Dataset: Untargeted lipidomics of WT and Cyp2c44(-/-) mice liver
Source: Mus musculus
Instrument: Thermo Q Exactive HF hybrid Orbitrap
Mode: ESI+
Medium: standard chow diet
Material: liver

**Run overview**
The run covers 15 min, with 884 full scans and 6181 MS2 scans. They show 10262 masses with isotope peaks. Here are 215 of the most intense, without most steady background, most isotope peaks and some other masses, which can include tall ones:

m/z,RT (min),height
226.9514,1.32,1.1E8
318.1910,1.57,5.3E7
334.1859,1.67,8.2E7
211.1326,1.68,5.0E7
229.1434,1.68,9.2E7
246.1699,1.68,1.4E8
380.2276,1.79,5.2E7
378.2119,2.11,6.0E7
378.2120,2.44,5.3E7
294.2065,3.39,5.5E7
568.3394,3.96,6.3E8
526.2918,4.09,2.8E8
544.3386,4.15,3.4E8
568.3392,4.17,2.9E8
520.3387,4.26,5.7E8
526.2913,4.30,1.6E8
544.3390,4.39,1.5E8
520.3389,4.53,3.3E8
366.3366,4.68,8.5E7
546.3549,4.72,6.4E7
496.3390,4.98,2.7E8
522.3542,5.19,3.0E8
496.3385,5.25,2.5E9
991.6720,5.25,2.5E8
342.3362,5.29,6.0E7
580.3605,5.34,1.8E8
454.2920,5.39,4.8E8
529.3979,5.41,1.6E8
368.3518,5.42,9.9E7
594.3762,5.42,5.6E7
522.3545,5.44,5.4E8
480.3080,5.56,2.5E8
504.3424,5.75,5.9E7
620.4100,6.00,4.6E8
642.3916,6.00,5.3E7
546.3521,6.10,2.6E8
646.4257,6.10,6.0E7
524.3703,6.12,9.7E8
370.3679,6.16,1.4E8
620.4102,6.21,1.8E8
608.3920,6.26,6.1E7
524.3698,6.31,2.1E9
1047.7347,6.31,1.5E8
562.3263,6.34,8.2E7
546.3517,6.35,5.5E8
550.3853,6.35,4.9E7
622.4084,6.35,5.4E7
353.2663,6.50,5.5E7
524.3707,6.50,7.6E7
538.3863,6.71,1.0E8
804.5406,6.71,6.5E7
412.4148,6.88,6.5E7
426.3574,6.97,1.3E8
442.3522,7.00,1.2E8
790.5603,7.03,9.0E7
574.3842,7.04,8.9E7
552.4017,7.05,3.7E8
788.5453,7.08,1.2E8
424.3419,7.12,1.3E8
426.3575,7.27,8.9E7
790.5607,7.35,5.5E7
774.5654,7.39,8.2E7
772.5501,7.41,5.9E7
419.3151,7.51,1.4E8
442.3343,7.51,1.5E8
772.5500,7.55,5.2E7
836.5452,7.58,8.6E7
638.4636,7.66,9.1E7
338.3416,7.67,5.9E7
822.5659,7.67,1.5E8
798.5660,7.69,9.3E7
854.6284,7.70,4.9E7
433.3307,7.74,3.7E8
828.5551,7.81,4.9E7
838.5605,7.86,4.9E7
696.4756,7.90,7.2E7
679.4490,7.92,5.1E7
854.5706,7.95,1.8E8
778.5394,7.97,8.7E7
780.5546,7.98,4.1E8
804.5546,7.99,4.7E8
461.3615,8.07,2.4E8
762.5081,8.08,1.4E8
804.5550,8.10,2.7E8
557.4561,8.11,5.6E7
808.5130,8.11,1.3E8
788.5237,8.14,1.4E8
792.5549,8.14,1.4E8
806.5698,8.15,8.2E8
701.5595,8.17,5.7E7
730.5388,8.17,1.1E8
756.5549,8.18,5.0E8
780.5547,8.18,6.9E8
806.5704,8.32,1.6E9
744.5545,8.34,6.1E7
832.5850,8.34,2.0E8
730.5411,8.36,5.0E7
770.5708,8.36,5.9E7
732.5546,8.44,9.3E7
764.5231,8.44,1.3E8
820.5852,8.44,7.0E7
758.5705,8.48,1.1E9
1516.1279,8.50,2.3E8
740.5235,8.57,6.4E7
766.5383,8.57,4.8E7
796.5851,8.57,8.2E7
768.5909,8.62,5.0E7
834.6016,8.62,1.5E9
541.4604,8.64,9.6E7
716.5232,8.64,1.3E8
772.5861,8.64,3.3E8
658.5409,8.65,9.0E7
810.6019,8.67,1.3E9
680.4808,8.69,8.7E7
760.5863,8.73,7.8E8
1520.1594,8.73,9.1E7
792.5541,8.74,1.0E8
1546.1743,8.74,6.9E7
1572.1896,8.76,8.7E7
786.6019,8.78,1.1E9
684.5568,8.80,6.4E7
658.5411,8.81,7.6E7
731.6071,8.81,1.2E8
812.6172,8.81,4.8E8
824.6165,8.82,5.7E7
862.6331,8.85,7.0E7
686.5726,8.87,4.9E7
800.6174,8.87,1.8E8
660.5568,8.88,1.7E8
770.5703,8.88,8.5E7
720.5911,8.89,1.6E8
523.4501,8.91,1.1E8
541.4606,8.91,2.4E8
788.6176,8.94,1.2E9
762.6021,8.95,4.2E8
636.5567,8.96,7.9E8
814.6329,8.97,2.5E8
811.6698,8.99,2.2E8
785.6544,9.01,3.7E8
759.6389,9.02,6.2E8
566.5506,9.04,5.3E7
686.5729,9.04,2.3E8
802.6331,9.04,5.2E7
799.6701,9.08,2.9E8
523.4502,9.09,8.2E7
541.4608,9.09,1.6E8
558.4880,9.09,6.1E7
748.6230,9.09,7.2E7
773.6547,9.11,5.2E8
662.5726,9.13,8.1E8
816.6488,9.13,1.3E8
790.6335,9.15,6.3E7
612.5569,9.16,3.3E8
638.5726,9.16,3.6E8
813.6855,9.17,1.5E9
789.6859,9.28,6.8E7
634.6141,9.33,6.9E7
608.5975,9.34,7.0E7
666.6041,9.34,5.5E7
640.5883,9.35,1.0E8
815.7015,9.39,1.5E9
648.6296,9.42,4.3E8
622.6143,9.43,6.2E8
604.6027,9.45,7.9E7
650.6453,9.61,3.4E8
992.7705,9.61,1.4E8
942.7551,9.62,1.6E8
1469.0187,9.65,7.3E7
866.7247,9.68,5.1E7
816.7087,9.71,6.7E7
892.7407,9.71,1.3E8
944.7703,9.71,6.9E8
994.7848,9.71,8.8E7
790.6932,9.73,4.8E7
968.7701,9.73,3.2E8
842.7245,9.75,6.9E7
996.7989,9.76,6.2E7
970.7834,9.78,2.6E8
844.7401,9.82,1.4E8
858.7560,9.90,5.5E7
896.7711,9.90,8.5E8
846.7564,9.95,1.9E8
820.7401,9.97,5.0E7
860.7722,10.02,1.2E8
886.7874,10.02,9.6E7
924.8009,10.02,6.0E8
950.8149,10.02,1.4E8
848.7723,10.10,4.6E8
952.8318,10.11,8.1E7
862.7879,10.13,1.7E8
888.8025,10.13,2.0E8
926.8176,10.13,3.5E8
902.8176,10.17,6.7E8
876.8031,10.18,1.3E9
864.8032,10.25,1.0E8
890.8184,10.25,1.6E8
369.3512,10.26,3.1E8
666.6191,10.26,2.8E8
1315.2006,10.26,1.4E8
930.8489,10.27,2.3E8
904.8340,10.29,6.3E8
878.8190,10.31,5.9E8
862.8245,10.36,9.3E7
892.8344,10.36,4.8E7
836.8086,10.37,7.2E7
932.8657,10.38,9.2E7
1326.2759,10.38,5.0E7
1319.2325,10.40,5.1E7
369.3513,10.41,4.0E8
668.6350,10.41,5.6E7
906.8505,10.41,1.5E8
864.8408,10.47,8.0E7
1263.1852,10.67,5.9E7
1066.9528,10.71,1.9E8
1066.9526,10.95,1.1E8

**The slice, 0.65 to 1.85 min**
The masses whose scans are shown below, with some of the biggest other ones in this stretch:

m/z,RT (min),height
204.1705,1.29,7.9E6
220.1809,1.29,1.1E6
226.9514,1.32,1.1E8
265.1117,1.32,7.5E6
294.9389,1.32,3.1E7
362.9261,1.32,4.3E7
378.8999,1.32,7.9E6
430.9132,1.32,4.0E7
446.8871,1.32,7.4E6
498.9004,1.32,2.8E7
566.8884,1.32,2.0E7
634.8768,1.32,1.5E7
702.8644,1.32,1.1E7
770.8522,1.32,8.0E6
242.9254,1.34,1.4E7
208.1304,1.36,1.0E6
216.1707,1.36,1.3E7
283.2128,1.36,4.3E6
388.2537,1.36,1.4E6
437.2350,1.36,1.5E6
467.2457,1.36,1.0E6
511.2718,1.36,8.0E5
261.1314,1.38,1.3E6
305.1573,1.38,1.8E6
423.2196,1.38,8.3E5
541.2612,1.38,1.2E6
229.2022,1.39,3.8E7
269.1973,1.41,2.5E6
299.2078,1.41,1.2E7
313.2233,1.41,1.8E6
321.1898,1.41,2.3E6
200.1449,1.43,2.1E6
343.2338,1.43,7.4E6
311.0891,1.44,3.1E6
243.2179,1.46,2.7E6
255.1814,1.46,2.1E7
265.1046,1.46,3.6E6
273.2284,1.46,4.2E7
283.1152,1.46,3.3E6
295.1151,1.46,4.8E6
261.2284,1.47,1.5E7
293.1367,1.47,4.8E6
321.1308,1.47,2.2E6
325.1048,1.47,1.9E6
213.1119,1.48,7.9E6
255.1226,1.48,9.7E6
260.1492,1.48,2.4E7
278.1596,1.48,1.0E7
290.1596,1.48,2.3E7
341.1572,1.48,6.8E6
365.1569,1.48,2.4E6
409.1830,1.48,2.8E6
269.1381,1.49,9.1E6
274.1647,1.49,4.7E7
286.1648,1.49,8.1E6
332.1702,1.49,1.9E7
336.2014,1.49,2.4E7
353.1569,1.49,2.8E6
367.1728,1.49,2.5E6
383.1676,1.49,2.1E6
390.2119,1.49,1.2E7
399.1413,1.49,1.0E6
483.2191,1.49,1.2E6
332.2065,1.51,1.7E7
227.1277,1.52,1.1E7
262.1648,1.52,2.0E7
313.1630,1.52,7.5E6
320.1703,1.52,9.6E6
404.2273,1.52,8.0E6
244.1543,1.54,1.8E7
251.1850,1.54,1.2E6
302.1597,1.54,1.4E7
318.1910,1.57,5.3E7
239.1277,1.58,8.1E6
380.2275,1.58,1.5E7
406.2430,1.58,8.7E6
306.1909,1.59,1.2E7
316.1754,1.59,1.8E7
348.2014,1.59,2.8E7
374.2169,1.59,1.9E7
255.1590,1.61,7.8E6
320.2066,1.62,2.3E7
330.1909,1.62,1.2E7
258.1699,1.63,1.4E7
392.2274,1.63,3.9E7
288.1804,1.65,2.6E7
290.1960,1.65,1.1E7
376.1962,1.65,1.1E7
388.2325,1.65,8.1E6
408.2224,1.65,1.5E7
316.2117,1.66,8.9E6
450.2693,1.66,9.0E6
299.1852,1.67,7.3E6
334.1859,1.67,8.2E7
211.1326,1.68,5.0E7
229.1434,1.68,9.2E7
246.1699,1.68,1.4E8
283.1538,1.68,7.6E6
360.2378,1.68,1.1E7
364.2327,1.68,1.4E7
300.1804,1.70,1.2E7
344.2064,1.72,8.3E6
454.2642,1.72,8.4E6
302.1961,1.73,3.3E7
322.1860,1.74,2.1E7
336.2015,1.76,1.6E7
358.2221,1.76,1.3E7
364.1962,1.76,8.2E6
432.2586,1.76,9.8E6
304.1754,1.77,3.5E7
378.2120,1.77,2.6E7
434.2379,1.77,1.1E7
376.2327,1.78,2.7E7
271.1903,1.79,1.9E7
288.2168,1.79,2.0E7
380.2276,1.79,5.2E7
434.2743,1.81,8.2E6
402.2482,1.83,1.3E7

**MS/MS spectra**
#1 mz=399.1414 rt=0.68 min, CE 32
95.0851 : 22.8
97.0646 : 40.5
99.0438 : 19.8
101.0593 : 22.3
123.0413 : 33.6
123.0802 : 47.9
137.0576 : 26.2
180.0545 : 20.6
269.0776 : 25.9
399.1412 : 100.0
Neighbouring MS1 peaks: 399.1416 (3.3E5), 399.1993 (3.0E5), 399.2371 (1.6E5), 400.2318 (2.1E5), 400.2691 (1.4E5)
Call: Ion formula probably C17H28KO8+. Another ion of the same compound would help confirm this. The spectrum may be mixed.
Peak assignments: 399.1412 = precursor; 269.0776 = C11H18KO5+; 101.0593 = C5H9O2+; 99.0438 = C5H7O2+; 97.0646 = C6H9O+; 95.0851 = C7H11+

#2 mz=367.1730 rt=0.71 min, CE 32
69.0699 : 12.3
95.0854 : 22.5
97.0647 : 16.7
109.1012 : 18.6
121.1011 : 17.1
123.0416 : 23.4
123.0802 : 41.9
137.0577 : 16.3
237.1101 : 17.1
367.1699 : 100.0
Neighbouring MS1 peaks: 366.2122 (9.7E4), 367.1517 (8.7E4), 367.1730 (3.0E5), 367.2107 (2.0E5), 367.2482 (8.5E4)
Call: Ion formula probably C17H28NaO7+. The spectrum may be mixed.
Peak assignments: 367.1699 = precursor; 237.1101 = C11H18NaO4+; 137.0577 = C6H10NaO2+; 123.0416 = C5H8NaO2+; 109.1012 = C8H13+; 97.0647 = C6H9O+; 95.0854 = C7H11+; 69.0699 = C5H9+

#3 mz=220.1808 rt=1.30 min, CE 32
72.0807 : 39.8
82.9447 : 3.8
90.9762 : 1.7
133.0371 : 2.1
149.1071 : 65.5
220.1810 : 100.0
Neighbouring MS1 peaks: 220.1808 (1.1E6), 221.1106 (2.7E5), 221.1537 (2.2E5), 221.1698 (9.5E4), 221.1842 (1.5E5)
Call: Ion formula probably C13H22N3+.
Peak assignments: 220.1810 = precursor; 149.1071 = C9H13N2+ (C4H9N lost); 72.0807 = C4H10N+

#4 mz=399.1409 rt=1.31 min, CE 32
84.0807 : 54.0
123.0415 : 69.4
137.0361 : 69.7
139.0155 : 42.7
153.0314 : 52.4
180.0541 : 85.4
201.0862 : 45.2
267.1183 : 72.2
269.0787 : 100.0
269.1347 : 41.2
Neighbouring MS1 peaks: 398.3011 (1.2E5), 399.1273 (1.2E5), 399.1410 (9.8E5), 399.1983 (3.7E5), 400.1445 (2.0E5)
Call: Small ions: 84.0807 C5H10N+. Possible markers: 84.0807 (lysine or pipecolate immonium). No confident formula. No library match.

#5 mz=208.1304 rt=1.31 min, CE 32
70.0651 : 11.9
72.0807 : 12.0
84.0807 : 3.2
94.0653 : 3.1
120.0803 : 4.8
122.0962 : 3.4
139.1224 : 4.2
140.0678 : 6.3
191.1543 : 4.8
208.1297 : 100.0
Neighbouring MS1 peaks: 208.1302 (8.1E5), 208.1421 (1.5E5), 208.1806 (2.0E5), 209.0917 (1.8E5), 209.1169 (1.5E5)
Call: Losses from the precursor: C5H8 to 140.0678. Small ions: 139.1224 C8H15N2+, 84.0807 C5H10N+, 72.0807 C4H10N+, 70.0651 C4H8N+. Possible markers: 84.0807 (lysine or pipecolate immonium), 70.0651 (proline immonium). No confident formula. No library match.

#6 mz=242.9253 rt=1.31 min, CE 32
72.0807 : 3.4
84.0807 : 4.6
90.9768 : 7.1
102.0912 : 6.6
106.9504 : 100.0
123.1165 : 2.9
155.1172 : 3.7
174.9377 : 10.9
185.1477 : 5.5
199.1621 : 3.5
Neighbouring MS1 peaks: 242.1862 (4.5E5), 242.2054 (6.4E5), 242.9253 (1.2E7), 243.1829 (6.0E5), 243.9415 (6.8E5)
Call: Likely inorganic or metal-containing ion.

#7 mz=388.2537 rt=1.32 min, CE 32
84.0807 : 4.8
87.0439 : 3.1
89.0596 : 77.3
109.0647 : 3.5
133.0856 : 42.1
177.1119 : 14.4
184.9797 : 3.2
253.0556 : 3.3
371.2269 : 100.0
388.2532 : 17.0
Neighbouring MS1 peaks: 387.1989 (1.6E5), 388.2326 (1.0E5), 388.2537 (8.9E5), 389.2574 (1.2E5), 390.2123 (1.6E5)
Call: Likely Octaethylene glycol, OCCOCCOCCOCCOCCOCCOCCOCCO (C16H34O9, [M+NH4]+). Class: Organooxygen compounds.
Peak assignments: 388.2532 = precursor; 371.2269 = C16H35O9+ (NH3 lost); 177.1119 = C8H17O4+ (piece *CCOCCOCCOCCO); 133.0856 = C6H13O3+ (piece *CCOCCOCCO); 89.0596 = C4H9O2+ (piece *CCOCCO)
Possible structures for C16H34O9 [M+NH4]+ (probability): Octaethylene glycol, OCCOCCOCCOCCOCCOCCOCCOCCO, p=90%; other, p=10%

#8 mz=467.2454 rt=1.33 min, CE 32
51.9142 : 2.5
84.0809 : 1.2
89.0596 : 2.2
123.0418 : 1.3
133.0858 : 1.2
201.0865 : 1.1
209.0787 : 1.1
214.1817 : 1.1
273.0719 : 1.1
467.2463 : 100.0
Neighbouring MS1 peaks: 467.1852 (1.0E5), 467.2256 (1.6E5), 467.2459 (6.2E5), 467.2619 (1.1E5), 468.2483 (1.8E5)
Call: Small ions: 89.0596 C4H9O2+, 84.0809 C5H10N+. Possible markers: 89.0596 (polyethylene glycol unit), 84.0809 (lysine or pipecolate immonium). No confident formula. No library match.

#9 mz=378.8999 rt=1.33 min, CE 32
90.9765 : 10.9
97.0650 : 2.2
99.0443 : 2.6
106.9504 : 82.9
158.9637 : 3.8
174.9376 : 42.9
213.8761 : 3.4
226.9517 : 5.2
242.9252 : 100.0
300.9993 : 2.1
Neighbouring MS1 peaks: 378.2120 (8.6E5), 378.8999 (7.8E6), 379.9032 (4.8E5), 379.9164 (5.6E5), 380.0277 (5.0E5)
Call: Likely inorganic or metal-containing ion.

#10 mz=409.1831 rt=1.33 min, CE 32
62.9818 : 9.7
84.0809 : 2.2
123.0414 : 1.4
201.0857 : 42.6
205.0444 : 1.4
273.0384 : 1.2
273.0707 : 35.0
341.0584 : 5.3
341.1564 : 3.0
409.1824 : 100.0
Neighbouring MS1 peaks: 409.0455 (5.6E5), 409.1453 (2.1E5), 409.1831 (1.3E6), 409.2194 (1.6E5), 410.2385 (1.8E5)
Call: Ion formula C16H34KO9+; adduct and structure open. Another ion of the same compound would help confirm this.

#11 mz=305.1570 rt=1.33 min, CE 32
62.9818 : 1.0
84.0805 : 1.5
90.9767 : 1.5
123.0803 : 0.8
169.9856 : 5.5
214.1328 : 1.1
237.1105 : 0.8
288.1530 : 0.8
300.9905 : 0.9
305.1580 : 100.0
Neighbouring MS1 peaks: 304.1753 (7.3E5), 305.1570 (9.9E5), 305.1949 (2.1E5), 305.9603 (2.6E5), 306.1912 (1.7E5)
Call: Small ions: 84.0805 C5H10N+. Possible markers: 84.0805 (lysine or pipecolate immonium). No confident formula. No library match.

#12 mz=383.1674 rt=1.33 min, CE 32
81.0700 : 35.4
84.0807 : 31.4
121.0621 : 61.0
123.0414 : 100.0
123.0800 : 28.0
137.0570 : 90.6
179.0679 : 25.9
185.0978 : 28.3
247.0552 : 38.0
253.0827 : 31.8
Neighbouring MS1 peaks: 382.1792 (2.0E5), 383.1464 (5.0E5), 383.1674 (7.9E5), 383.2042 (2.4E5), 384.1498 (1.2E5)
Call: Small ions: 84.0807 C5H10N+, 81.0700 C6H9+. Possible markers: 84.0807 (lysine or pipecolate immonium). No confident formula. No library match. The spectrum may be mixed.

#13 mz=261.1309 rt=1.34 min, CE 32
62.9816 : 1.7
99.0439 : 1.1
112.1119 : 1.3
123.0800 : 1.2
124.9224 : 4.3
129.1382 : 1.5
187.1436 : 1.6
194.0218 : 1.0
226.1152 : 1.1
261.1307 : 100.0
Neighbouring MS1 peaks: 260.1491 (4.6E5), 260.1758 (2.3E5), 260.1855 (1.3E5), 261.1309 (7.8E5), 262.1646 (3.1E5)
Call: Small ions: 129.1382 C7H17N2+, 112.1119 C7H14N+. No confident formula. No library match.

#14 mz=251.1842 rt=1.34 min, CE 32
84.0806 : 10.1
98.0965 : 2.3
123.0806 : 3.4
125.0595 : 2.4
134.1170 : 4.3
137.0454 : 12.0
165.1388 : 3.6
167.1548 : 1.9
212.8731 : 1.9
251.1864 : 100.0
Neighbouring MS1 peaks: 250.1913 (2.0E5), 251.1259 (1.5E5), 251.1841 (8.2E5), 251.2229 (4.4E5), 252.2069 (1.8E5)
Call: Small ions: 167.1548 C10H19N2+, 98.0965 C6H12N+, 84.0806 C5H10N+. Possible markers: 84.0806 (lysine or pipecolate immonium). No confident formula. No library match. The spectrum may be mixed.

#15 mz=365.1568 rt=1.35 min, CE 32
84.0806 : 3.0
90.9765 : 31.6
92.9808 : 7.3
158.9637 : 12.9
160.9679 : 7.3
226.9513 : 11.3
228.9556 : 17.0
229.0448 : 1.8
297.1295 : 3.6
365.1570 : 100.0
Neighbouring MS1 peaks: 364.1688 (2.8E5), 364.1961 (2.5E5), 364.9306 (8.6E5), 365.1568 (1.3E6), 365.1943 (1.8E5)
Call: Ion formula probably C14H30KO8+. Another ion of the same compound would help confirm this. The spectrum may be mixed.

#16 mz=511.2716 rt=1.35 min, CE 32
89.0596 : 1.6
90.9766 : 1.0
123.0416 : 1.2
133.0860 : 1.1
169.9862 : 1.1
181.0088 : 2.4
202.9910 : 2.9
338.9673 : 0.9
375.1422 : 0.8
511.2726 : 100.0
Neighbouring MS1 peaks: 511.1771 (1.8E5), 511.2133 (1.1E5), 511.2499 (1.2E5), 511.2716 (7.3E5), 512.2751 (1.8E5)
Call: Small ions: 133.0860 C6H13O3+, 89.0596 C4H9O2+. Possible markers: 133.0860 (polyethylene glycol unit), 89.0596 (polyethylene glycol unit). No confident formula. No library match.

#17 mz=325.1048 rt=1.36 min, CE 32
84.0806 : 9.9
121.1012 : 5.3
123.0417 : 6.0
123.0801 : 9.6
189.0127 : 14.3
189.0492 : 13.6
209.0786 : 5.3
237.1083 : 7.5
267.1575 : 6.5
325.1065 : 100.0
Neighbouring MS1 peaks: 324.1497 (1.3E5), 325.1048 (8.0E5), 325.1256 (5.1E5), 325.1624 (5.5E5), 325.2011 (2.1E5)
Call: Small ions: 84.0806 C5H10N+. Possible markers: 84.0806 (lysine or pipecolate immonium). No confident formula. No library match. The spectrum may be mixed.

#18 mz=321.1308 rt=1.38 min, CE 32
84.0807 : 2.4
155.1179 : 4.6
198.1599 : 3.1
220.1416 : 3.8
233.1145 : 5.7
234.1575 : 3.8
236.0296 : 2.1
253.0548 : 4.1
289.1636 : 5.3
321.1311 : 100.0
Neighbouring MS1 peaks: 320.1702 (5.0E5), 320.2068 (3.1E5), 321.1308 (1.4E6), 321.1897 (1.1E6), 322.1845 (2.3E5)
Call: Small ions: 155.1179 C8H15N2O+, 84.0807 C5H10N+. Possible markers: 84.0807 (lysine or pipecolate immonium). No confident formula. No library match. The spectrum may be mixed.

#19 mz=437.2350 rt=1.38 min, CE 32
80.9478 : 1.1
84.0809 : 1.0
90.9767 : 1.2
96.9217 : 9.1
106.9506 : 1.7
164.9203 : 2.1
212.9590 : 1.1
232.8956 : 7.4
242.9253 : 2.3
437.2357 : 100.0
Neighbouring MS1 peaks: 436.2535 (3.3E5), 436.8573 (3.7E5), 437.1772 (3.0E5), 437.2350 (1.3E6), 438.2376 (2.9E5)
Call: Small ions: 84.0809 C5H10N+. No confident formula. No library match.

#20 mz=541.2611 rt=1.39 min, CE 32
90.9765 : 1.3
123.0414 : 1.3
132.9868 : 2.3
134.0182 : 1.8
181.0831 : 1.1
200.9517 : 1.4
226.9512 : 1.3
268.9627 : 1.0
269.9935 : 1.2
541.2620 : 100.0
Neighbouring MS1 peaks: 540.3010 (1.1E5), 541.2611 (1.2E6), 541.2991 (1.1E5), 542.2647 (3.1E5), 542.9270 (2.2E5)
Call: No confident formula. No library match.

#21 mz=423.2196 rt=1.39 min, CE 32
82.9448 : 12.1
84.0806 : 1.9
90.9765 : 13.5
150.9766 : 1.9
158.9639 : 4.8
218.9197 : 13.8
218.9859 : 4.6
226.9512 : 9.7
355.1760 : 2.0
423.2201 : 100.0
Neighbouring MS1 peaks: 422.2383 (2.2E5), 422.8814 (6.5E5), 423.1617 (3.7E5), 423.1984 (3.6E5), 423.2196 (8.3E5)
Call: Small ions: 84.0806 C5H10N+. No confident formula. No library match. The spectrum may be mixed.

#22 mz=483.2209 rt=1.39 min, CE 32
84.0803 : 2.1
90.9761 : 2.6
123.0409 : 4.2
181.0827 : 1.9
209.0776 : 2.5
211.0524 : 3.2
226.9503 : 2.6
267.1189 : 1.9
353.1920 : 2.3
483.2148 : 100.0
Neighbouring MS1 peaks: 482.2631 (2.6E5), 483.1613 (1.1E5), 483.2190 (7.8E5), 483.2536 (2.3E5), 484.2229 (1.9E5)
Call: Small ions: 84.0803 C5H10N+. Possible markers: 84.0803 (lysine or pipecolate immonium). No confident formula. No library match.

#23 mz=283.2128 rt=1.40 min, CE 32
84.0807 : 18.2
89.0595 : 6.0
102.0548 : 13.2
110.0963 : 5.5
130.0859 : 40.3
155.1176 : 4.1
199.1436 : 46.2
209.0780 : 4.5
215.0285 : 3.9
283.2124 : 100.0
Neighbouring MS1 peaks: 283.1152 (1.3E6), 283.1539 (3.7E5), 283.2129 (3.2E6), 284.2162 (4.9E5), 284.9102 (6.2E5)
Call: Small ions: 110.0963 C7H12N+, 102.0548 C4H8NO2+, 84.0807 C5H10N+. Possible markers: 84.0807 (lysine or pipecolate immonium). Formula candidates: C14H27N4O2+ 0.28. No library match.

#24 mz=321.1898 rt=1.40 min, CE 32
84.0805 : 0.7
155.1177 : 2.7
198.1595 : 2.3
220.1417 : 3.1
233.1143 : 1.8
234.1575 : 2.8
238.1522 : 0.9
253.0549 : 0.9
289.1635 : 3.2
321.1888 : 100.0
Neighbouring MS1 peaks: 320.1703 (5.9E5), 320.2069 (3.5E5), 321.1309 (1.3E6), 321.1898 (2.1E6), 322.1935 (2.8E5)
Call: Ion formula probably C14H26N4NaO3+.
Peak assignments: 321.1888 = precursor; 289.1635 = C13H22N4NaO2+ (CH4O lost); 238.1522 = C10H21N3NaO2+ (C4H5NO lost); 234.1575 = C11H21N3NaO+ (C3H5NO2 lost); 233.1143 = C12H18NaO3+ (C2H8N4 lost); 220.1417 = C10H19N3NaO+; 198.1595 = C10H20N3O+; 155.1177 = C8H15N2O+; 84.0805 = C5H10N+

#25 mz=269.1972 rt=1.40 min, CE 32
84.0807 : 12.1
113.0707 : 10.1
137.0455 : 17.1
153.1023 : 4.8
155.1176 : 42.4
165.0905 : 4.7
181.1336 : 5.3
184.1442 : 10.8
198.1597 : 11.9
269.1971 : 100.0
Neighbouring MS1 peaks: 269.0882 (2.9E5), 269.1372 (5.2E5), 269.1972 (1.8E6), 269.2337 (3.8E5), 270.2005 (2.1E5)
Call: Ion formula probably C13H25N4O2+. Another ion of the same compound would help confirm this. The spectrum may be mixed.
Peak assignments: 269.1971 = precursor; 198.1597 = C10H20N3O+ (C3H5NO lost); 184.1442 = C9H18N3O+ (C4H7NO lost); 181.1336 = C10H17N2O+ (C3H8N2O lost); 165.0905 = C10H13O2+; 155.1176 = C8H15N2O+; 153.1023 = C8H13N2O+; 137.0455 = C5H5N4O+; 113.0707 = C5H9N2O+; 84.0807 = C5H10N+

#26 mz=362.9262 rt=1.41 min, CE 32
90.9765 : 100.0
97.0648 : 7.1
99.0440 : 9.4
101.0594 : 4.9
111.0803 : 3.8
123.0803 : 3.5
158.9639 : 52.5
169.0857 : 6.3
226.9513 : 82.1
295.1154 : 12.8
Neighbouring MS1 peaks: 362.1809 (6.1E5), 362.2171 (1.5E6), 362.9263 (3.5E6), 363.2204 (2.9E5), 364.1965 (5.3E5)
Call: Likely salt cluster ion.

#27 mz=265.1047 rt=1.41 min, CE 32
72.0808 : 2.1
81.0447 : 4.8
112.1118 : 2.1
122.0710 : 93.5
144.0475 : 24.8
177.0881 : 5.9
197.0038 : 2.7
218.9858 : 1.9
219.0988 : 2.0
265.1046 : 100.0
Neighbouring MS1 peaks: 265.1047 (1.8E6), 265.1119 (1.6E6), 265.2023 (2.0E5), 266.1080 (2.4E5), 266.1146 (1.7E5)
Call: Ion formula C12H18NaO5+; adduct and structure open. Another ion of the same compound would help confirm this.
Peak assignments: 265.1046 = precursor; 177.0881 = C9H14NaO2+ (C3H4O3 lost)

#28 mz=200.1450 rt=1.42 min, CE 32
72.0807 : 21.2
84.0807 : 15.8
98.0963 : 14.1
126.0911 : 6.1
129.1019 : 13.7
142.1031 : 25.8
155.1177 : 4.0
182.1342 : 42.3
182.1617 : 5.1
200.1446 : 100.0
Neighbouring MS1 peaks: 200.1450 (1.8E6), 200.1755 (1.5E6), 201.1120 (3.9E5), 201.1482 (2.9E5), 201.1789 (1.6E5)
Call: Losses from the precursor: H2O to 182.1342. Small ions: 98.0963 C6H12N+, 84.0807 C5H10N+, 72.0807 C4H10N+. Possible markers: 84.0807 (lysine or pipecolate immonium). No confident formula. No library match. The spectrum may be mixed.

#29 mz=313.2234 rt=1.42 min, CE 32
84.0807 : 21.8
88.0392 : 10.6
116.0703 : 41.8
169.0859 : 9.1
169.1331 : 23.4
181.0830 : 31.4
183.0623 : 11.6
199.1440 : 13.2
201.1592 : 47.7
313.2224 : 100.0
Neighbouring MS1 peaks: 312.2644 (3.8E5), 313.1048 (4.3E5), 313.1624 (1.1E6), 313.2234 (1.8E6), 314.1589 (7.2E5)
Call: Small ions: 116.0703 C5H10NO2+, 88.0392 C3H6NO2+, 84.0807 C5H10N+. Possible markers: 84.0807 (lysine or pipecolate immonium). No confident formula. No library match. The spectrum may be mixed.

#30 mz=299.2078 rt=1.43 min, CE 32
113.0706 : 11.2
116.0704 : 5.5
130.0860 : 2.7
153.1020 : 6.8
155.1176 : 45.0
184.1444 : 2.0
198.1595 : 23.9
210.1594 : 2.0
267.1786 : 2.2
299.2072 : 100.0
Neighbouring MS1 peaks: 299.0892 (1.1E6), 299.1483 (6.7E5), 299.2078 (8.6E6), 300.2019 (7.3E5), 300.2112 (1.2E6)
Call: Formula candidates: C14H27N4O3+ 0.86. If right, neutral C14H26N4O3, [M+H]+. If C14H27N4O3+: assigned ions: 210.1594 C11H20N3O+, 198.1595 C10H20N3O+, 184.1444 C9H18N3O+, 155.1176 C8H15N2O+, 153.1020 C8H13N2O+, 130.0860 C6H12NO2+, 116.0704 C5H10NO2+, 113.0706 C5H9N2O+. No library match.

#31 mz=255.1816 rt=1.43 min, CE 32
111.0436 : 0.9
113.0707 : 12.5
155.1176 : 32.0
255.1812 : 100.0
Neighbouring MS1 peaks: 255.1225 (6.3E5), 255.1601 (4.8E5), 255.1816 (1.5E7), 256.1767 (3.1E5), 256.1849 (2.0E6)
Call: Ion C12H23N4O2+, likely [M+H]+ of C12H22N4O2; structure open.
Peak assignments: 255.1812 = precursor; 155.1176 = C8H15N2O+; 113.0707 = C5H9N2O+
Possible structures for C12H22N4O2 [M+H]+ (probability): O=C1NCCCN1CCCCN1CCCNC1=O (in silico), p=14%; CN1CCN(CCCCN2CCN(C)C2=O)C1=O (in silico), p=3%; other, p=83%

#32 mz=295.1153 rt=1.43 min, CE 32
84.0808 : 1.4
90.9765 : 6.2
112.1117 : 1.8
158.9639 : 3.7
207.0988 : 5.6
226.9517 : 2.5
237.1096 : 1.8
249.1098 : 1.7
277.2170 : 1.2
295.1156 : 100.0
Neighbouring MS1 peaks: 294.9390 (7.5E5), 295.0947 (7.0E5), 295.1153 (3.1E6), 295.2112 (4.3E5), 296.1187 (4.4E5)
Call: Small ions: 112.1117 C7H14N+, 84.0808 C5H10N+. Possible markers: 84.0808 (lysine or pipecolate immonium). No confident formula. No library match. The spectrum may be mixed.

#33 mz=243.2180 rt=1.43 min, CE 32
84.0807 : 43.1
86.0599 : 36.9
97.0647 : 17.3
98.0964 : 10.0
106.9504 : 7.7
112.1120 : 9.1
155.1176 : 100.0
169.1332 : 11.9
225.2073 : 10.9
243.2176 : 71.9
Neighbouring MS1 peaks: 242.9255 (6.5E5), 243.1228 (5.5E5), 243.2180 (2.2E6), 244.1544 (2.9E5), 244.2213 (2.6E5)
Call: Ion formula probably C12H27N4O+.
Peak assignments: 243.2176 = precursor; 225.2073 = C12H25N4+ (H2O lost); 169.1332 = C9H17N2O+ (C3H10N2 lost); 155.1176 = C8H15N2O+ (C4H12N2 lost); 112.1120 = C7H14N+; 98.0964 = C6H12N+; 97.0647 = C6H9O+; 86.0599 = C4H8NO+; 84.0807 = C5H10N+
Possible structures for C12H26N4O [M+H]+ (probability): O=C1CNCCCNCCCCNCCCN1 (in silico), p=9%; O=CN1CCCNCCCNCCNCCC1 (in silico), p=3%; other, p=88%

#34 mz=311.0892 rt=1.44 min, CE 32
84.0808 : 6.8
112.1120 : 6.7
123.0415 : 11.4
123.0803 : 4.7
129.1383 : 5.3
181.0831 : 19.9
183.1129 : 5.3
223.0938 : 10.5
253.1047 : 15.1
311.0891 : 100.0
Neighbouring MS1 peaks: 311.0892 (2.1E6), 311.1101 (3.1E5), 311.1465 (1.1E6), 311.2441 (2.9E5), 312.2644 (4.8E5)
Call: Small ions: 129.1383 C7H17N2+, 112.1120 C7H14N+, 84.0808 C5H10N+. Possible markers: 84.0808 (lysine or pipecolate immonium). No confident formula. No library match. The spectrum may be mixed.

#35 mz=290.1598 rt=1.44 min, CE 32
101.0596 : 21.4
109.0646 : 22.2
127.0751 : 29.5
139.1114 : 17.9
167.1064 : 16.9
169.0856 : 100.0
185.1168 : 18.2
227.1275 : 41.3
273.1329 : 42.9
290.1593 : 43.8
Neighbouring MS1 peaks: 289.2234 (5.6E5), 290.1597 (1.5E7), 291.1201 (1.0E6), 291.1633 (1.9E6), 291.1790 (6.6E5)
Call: Ion formula C13H24NO6+; adduct and structure open.
Peak assignments: 290.1593 = precursor; 273.1329 = C13H21O6+ (NH3 lost); 227.1275 = C12H19O4+ (CH5NO2 lost); 185.1168 = C10H17O3+; 169.0856 = C9H13O3+; 167.1064 = C10H15O2+; 139.1114 = C9H15O+; 127.0751 = C7H11O2+; 109.0646 = C7H9O+; 101.0596 = C5H9O2+

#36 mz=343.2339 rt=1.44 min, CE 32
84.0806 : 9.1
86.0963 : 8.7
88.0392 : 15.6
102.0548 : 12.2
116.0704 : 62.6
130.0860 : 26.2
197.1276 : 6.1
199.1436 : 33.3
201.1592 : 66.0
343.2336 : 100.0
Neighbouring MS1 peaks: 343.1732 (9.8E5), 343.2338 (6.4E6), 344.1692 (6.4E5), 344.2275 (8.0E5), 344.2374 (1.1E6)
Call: Small ions: 116.0704 C5H10NO2+, 102.0548 C4H8NO2+, 88.0392 C3H6NO2+, 86.0963 C5H12N+, 84.0806 C5H10N+. Formula candidates: C16H31N4O4+ 0.42. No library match.

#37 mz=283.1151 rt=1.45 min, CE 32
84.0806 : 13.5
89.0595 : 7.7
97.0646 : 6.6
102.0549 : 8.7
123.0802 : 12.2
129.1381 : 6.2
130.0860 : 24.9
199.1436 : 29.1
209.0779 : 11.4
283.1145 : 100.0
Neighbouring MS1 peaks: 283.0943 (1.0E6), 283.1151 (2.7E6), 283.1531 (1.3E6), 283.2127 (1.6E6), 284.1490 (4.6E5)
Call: Small ions: 129.1381 C7H17N2+, 102.0549 C4H8NO2+, 89.0595 C4H9O2+, 84.0806 C5H10N+. Possible markers: 89.0595 (polyethylene glycol unit), 84.0806 (lysine or pipecolate immonium). No confident formula. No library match. The spectrum may be mixed.

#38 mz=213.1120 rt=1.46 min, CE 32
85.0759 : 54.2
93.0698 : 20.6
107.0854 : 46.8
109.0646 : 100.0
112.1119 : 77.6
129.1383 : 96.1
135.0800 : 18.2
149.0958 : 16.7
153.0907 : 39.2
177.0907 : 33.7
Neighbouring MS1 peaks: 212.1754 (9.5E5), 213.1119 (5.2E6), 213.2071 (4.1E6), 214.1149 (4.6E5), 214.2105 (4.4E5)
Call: Losses from the precursor: 2 H2O to 177.0907, C2H4O2 to 153.0907, CH2O2 + H2O to 149.0958. Small ions: 107.0854 C8H11+, 93.0698 C7H9+, 85.0759 C4H9N2+. No confident formula. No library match.

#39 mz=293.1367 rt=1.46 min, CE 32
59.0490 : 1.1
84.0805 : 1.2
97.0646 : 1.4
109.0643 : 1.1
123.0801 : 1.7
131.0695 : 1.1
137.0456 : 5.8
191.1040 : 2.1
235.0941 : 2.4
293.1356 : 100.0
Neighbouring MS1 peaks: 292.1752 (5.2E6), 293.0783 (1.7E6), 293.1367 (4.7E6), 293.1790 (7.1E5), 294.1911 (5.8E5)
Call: Elutes with scan 31, and together they fit one molecule, C12H22N4O2, as [M+H]+ there and [M+K]+ here. The ion is then C12H22KN4O2+.
Peak assignments: 293.1356 = precursor; 235.0941 = C9H16KN4O+ (C3H6O lost); 191.1040 = C10H13N3O+•; 137.0456 = C5H5N4O+; 109.0643 = C7H9O+; 97.0646 = C6H9O+; 84.0805 = C5H10N+; 59.0490 = C3H7O+

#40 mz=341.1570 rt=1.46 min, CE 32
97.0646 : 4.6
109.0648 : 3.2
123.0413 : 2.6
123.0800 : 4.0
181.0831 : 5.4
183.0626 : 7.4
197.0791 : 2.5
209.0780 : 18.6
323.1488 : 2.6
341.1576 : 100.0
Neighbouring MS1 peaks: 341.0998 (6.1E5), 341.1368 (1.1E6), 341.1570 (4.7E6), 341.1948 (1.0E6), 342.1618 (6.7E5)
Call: Ion C15H26NaO7+, likely [M+Na]+ of C15H26O7; structure open.
Peak assignments: 341.1576 = precursor; 209.0780 = C9H14NaO4+; 197.0791 = C8H14NaO4+; 183.0626 = C7H12NaO4+; 181.0831 = C8H14NaO3+; 123.0413 = C5H8NaO2+; 109.0648 = C7H9O+; 97.0646 = C6H9O+

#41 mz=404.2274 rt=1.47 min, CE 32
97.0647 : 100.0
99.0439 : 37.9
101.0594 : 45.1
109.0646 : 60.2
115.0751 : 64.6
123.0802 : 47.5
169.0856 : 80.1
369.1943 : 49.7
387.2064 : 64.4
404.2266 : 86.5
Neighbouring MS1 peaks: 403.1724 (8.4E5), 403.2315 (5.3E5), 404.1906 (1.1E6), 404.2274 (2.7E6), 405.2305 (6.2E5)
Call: Ion C19H34NO8+, likely [M+NH4]+ of C19H30O8; structure open.
Peak assignments: 404.2266 = precursor; 169.0856 = C9H13O3+; 115.0751 = C6H11O2+; 109.0646 = C7H9O+; 101.0594 = C5H9O2+; 99.0439 = C5H7O2+; 97.0647 = C6H9O+

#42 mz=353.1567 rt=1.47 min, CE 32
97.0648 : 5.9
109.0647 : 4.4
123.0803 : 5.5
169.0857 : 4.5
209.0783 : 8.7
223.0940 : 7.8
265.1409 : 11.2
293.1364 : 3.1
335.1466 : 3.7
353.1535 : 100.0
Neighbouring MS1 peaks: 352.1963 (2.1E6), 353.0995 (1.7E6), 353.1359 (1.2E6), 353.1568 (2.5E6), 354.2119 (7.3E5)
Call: Losses from the precursor: H2O to 335.1466. No confident formula. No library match. The spectrum may be mixed.

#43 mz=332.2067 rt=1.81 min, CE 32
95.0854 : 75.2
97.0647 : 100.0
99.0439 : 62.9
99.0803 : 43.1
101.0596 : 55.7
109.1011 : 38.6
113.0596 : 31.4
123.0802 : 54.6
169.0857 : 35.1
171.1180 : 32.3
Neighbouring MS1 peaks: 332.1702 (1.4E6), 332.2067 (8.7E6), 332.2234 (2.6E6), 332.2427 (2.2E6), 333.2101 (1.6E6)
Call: Ion formula C16H30NO6+; adduct and structure open.
Peak assignments: 169.0857 = C9H13O3+; 113.0596 = C6H9O2+; 109.1011 = C8H13+; 101.0596 = C5H9O2+; 99.0803 = C6H11O+; 99.0439 = C5H7O2+; 97.0647 = C6H9O+; 95.0854 = C7H11+

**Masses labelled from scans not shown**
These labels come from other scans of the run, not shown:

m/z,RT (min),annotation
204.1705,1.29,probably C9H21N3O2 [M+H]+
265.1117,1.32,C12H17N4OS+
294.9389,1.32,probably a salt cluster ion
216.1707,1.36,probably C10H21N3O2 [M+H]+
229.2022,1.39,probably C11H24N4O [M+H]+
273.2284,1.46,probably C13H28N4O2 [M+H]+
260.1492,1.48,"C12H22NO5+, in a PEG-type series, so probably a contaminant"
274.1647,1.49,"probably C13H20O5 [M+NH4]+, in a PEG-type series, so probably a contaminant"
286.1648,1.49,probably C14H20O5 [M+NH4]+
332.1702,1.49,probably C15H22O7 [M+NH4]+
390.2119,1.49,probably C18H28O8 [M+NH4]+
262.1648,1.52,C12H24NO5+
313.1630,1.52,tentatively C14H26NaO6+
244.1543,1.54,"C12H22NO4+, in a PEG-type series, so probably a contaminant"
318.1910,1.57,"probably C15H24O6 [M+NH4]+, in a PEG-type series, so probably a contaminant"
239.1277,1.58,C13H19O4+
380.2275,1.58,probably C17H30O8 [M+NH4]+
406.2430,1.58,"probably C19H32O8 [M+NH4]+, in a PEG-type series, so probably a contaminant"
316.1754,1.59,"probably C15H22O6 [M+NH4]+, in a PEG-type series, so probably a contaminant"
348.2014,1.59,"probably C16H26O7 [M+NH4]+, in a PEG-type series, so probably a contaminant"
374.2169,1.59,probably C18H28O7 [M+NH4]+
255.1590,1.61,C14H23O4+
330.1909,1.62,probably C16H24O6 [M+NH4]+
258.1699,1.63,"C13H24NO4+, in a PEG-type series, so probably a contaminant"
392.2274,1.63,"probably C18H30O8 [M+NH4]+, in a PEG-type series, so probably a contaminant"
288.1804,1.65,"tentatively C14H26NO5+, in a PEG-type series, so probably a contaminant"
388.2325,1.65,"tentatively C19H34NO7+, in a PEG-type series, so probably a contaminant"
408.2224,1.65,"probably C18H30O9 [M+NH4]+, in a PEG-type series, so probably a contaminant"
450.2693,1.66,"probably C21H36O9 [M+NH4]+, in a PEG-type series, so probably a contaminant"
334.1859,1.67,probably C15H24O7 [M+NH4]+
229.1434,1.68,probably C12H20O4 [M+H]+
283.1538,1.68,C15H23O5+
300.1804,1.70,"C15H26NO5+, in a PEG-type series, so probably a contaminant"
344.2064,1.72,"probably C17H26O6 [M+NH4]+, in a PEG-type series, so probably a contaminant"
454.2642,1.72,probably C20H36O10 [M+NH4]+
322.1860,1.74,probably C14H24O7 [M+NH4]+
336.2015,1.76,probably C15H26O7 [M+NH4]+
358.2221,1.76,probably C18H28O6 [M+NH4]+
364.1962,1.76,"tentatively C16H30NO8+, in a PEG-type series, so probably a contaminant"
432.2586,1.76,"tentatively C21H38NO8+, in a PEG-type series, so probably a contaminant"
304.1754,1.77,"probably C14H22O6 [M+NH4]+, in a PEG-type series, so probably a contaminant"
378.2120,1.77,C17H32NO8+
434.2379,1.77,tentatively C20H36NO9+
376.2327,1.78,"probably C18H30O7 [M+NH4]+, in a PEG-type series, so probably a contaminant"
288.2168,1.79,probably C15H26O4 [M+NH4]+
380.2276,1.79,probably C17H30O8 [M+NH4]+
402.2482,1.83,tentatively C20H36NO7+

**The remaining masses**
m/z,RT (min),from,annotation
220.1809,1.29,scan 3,tentatively C13H22N3+
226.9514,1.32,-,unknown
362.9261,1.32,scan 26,probably a salt cluster ion
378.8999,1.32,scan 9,probably an inorganic or metal-containing ion
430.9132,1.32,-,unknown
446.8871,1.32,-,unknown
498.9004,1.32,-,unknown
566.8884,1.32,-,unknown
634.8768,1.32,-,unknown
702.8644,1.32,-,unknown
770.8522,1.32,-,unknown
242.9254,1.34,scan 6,probably an inorganic or metal-containing ion
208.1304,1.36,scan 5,unknown
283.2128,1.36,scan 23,unknown
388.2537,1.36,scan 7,"likely Octaethylene glycol, C16H34O9 [M+NH4]+, usually a lab contaminant"
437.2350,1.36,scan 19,unknown
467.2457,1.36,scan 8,unknown
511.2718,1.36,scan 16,unknown
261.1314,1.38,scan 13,unknown
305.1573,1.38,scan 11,unknown
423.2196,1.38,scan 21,unknown
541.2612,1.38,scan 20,unknown
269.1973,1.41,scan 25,tentatively C13H25N4O2+ (the spectrum may be mixed)
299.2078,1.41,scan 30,unknown
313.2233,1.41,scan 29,unknown
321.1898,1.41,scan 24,tentatively C14H26N4NaO3+
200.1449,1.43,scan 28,unknown
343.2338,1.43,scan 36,unknown
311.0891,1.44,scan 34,unknown
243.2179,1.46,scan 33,tentatively C12H27N4O+
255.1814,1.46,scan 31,probably C12H22N4O2 [M+H]+
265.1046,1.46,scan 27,probably C12H18NaO5+
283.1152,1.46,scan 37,unknown
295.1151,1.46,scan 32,unknown
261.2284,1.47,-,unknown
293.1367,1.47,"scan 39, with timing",probably [M+K]+ of the molecule that gives 255.1814 (C12H22N4O2)
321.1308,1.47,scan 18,unknown
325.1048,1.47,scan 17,unknown
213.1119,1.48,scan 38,unknown
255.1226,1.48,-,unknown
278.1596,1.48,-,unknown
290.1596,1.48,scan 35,C13H24NO6+
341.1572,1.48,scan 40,probably C15H26O7 [M+Na]+
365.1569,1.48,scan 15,tentatively C14H30KO8+ (the spectrum may be mixed)
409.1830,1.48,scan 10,probably C16H34KO9+
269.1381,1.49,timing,probably [M+H]+ of the molecule that gives 286.1648 (C14H20O5)
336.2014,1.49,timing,probably [M+NH4]+ of the molecule that gives 341.1572 (C15H26O7)
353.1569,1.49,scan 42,unknown
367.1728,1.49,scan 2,tentatively C17H28NaO7+ (the spectrum may be mixed)
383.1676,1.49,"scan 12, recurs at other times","unknown (perhaps background, or a peak's tail)"
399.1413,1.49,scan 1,tentatively C17H28KO8+ (the spectrum may be mixed)
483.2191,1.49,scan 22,unknown
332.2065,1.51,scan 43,"C16H30NO6+, in a PEG-type series, so probably a contaminant"
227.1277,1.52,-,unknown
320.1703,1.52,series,"likely an ethoxylated polymer, in a series with steps of C2H4O"
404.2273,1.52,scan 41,"probably C19H30O8 [M+NH4]+, in a PEG-type series, so probably a contaminant"
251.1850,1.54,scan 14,unknown
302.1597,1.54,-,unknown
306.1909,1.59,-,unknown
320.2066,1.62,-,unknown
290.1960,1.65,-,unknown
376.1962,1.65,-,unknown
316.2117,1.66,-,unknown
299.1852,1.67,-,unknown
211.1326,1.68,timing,probably [M+H-H2O]+ of the molecule that gives 229.1434 (C12H20O4)
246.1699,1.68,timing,probably [M+NH4]+ of the molecule that gives 229.1434 (C12H20O4)
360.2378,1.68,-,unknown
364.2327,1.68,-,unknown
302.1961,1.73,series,"likely an ethoxylated polymer, in a series with steps of C2H4O"
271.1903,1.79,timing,probably [M+H]+ of the molecule that gives 288.2168 (C15H26O4)
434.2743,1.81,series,"likely an ethoxylated polymer, in a series with steps of C2H4O"

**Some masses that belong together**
- At 1.46 min, 2 masses probably come from one molecule, C12H22N4O2: 255.1814 [M+H]+ and 293.1367 [M+K]+.
- At 1.48 min, 2 masses probably come from one molecule, C15H26O7: 341.1572 [M+Na]+ and 336.2014 [M+NH4]+.
- At 1.49 min, 2 masses probably come from one molecule, C14H20O5: 286.1648 [M+NH4]+ and 269.1381 [M+H]+.
- At 1.68 min, 3 masses probably come from one molecule, C12H20O4: 229.1434 [M+H]+, 246.1699 [M+NH4]+ and 211.1326 [M+H-H2O]+.
- At 1.79 min, 2 masses probably come from one molecule, C15H26O4: 288.2168 [M+NH4]+ and 271.1903 [M+H]+.